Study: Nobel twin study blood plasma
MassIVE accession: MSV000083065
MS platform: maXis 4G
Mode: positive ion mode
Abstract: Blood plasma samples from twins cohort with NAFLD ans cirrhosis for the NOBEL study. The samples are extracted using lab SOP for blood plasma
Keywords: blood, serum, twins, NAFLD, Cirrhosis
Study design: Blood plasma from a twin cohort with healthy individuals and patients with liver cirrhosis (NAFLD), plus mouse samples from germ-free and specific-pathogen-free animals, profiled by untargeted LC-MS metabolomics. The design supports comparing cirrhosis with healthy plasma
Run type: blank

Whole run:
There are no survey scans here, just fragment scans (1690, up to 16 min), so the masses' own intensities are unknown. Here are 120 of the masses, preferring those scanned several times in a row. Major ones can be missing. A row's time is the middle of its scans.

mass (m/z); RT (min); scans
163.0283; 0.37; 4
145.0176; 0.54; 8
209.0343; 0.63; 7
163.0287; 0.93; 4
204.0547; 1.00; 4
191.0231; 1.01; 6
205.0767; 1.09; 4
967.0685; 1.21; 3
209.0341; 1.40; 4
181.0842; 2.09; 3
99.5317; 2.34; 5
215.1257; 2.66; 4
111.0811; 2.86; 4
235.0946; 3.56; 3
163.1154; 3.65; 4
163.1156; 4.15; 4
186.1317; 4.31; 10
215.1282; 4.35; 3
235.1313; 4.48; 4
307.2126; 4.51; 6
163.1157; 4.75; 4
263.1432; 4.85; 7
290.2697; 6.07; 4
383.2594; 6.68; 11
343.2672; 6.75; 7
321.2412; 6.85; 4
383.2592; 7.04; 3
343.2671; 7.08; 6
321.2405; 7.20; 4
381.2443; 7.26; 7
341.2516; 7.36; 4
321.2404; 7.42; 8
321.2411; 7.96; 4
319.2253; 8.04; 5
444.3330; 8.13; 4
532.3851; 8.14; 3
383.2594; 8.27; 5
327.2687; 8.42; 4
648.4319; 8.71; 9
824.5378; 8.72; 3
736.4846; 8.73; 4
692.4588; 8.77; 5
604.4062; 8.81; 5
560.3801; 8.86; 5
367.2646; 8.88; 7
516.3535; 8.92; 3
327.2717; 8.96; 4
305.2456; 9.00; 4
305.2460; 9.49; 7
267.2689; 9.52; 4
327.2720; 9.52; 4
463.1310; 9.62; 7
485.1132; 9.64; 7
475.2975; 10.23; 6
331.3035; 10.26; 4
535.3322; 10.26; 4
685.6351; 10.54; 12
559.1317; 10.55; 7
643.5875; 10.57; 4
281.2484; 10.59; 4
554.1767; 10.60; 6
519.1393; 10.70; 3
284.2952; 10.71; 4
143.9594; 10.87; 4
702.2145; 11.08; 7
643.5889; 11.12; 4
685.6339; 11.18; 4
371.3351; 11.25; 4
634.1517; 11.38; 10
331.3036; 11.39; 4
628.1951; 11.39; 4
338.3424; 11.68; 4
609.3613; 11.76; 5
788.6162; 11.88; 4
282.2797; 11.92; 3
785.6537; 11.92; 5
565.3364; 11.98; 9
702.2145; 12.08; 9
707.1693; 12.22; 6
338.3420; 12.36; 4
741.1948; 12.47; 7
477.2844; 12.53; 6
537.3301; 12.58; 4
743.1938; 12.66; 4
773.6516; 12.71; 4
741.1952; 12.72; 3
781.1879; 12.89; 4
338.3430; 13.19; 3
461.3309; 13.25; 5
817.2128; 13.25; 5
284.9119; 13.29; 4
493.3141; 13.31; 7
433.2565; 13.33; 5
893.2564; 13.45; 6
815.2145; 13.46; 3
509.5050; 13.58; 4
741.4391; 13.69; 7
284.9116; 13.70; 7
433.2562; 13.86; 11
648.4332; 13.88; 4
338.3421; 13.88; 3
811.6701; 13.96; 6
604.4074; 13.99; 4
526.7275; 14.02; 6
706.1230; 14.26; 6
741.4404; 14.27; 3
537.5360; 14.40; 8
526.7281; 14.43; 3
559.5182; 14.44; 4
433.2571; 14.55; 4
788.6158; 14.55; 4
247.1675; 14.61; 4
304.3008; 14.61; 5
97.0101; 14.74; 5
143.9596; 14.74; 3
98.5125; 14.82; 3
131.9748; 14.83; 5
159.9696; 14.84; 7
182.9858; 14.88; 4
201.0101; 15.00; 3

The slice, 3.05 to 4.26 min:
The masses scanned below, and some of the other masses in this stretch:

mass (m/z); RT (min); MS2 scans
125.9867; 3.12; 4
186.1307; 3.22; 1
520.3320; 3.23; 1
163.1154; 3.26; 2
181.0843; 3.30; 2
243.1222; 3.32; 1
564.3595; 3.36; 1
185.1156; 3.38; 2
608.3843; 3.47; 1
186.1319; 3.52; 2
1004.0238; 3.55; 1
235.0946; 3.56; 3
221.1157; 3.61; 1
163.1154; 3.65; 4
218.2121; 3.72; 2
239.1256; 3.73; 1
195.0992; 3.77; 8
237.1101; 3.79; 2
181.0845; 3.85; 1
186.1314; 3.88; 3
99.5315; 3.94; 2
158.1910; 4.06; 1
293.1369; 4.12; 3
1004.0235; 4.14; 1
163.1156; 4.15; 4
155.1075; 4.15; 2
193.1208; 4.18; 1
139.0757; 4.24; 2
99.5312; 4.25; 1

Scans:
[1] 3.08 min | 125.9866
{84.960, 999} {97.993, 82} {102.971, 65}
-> Reads as inorganic or metal-containing ion.

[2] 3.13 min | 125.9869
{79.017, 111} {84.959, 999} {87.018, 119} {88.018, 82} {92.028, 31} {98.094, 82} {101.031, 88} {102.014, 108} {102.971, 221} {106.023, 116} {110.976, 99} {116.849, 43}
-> Best ion formula, uncertain: C3H6Cl2N+. This scan alone may not settle the call.

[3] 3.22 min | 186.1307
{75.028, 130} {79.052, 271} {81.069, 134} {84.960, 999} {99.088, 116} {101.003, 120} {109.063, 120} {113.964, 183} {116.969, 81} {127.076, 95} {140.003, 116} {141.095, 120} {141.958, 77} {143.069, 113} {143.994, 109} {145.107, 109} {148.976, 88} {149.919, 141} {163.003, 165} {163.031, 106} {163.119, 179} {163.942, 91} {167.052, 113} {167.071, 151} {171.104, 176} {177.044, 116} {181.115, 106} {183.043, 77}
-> By mass alone: 81.069 C6H9+.

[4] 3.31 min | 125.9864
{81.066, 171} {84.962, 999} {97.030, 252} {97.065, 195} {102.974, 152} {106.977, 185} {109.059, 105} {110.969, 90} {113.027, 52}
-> Best ion formula, uncertain: C3H6Cl2N+. This scan alone may not settle the call. Much of the strong signal is not assigned to this ion.

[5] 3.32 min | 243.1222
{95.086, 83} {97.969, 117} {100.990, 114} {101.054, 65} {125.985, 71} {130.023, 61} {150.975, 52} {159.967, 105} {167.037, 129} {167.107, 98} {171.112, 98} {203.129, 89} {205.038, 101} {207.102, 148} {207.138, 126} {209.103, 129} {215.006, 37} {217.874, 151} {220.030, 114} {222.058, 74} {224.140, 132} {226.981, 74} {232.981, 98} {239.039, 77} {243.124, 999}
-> Neutral losses: 2 H2O to 207.102. By mass alone: 95.086 C7H11+.

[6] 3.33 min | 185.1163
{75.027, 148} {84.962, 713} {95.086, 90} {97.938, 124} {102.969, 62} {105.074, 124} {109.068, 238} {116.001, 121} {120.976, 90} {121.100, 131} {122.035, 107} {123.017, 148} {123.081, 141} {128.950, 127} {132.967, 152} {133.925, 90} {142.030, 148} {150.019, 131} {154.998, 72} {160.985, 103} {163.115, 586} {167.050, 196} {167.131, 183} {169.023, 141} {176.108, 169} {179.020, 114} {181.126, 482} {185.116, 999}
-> Best ion formula, uncertain: C10H17O3+. This spectrum alone may not be enough to confirm it. Much of the strong signal is not assigned to this ion.

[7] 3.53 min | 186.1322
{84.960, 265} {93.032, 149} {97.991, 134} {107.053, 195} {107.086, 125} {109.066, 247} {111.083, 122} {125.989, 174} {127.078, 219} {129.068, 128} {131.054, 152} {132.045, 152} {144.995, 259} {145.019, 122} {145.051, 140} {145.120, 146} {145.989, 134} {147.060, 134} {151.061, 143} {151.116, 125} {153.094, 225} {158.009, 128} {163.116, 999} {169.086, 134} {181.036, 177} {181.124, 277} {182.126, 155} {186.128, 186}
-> Unassigned.

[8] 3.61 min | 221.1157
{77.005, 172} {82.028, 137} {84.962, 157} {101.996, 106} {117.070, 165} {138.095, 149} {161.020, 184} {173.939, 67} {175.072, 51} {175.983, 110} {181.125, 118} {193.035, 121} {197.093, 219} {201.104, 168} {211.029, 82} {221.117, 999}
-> By mass alone: 117.070 C9H9+.

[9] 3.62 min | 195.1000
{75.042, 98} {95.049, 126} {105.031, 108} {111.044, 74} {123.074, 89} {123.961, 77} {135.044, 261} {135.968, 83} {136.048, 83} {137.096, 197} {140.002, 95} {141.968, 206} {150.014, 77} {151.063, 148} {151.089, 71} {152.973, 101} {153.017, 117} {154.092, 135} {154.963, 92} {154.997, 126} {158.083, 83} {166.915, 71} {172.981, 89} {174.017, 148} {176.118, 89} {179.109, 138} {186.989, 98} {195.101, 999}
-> By mass alone: 137.096 C9H13O+, 111.044 C6H7O2+, 95.049 C6H7O+.

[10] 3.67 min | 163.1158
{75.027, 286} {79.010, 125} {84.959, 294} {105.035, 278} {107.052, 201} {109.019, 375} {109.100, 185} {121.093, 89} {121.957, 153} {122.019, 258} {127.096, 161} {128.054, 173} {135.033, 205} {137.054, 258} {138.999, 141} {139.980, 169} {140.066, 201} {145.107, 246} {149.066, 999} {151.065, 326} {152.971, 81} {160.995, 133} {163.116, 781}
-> Neutral losses: 2 H2O to 127.096, C4H8 to 107.052.

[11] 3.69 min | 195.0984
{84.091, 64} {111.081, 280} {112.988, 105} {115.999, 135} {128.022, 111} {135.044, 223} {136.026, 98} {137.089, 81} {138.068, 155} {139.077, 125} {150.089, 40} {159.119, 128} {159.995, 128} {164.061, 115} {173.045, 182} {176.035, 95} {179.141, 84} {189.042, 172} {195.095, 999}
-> Neutral losses: C3H9N to 136.026. By mass alone: 111.081 C7H11O+.

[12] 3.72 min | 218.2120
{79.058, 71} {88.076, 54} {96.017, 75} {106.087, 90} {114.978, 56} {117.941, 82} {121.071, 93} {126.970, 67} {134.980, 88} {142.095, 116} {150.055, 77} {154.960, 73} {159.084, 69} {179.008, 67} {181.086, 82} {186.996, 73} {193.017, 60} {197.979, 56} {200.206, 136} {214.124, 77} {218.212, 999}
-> Best ion formula, uncertain: C12H28NO2+.

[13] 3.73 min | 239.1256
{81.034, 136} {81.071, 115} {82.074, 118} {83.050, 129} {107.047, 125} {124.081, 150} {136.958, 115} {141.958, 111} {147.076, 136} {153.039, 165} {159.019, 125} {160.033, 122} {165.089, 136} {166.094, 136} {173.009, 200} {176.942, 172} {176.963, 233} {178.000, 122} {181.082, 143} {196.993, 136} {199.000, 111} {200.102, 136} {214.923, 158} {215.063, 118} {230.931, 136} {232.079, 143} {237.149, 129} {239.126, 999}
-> By mass alone: 147.076 C5H11N2O3+, 81.071 C6H9+.

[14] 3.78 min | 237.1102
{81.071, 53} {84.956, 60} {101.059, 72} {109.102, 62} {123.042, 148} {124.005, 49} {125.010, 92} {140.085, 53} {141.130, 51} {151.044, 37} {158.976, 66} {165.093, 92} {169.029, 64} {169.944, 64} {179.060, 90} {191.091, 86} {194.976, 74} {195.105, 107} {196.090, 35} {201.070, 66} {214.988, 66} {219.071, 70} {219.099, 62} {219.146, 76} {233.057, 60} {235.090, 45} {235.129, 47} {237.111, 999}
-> Neutral losses: H2O to 219.099. By mass alone: 109.102 C8H13+.

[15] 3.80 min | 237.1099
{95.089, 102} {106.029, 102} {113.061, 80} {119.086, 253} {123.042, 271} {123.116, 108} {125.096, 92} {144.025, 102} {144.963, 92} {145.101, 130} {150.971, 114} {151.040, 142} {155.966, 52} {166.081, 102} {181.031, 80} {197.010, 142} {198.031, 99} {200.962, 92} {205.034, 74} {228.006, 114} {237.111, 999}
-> By mass alone: 145.101 C11H13+, 123.116 C9H15+.

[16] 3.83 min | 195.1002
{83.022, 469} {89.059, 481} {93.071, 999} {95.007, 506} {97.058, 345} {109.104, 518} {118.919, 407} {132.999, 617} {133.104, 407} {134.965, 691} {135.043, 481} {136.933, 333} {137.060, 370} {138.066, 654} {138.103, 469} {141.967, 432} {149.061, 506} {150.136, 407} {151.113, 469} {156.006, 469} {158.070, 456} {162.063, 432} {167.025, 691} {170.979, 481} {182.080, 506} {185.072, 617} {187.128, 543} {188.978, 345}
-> By mass alone: 138.066 C6H8N3O+, 137.060 C8H9O2+.

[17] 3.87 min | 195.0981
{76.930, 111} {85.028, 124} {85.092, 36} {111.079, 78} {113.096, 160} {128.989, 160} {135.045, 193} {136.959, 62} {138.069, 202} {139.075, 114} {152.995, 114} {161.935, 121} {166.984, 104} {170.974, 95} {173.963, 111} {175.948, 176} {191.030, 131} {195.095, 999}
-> By mass alone: 113.096 C7H13O+, 85.028 C4H5O2+.

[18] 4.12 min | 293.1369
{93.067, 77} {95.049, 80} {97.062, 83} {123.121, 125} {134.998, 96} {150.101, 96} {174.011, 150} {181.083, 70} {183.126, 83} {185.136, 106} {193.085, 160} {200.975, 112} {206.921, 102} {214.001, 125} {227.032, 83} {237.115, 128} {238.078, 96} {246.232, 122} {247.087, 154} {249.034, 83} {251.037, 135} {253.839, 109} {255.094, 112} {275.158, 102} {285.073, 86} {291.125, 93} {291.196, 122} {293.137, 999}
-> Best ion formula, uncertain: C16H21O5+. This scan alone may not settle the call. Much of the strong signal is not assigned to this ion.

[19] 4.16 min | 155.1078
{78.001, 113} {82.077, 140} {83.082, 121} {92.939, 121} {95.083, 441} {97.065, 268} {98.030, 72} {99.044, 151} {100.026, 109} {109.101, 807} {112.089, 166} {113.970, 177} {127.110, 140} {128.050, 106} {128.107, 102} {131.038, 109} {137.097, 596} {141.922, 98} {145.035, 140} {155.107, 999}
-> Neutral losses: H2O to 137.097, CH2O2 to 109.101, C4H8 to 99.044. By mass alone: 137.097 C9H13O+, 109.101 C8H13+.

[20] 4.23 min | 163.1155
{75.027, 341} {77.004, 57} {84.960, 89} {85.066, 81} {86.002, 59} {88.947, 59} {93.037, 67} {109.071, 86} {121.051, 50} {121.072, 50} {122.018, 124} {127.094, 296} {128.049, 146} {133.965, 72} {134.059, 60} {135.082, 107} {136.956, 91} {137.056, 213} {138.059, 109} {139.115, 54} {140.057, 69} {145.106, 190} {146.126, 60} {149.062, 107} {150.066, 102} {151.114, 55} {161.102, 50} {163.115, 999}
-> Best ion formula, uncertain: C8H19OS+. This scan alone may not settle the call.

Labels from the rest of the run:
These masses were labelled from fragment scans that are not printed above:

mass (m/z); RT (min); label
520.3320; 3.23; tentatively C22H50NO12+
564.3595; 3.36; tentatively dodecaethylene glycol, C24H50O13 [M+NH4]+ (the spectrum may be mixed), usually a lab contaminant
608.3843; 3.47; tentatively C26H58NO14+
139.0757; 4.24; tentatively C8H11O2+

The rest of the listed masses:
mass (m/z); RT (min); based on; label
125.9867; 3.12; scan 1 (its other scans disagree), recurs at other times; probably an inorganic or metal-containing ion (perhaps background, or a peak's tail)
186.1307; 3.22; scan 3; unknown
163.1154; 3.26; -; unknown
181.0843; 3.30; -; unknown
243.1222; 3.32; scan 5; unknown
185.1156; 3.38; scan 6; tentatively C10H17O3+ (the spectrum may be mixed)
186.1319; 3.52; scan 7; unknown
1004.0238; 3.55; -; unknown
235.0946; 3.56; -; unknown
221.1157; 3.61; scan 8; unknown
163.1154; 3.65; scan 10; unknown
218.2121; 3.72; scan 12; tentatively C12H28NO2+
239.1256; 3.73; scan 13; unknown
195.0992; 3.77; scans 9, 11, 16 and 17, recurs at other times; unknown (perhaps background, or a peak's tail)
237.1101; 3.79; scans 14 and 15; unknown
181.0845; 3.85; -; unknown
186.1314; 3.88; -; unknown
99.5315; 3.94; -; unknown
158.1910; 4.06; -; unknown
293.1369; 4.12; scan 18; tentatively C16H21O5+ (the spectrum may be mixed)
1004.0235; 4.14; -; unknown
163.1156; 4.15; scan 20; tentatively C8H19OS+
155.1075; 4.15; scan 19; unknown
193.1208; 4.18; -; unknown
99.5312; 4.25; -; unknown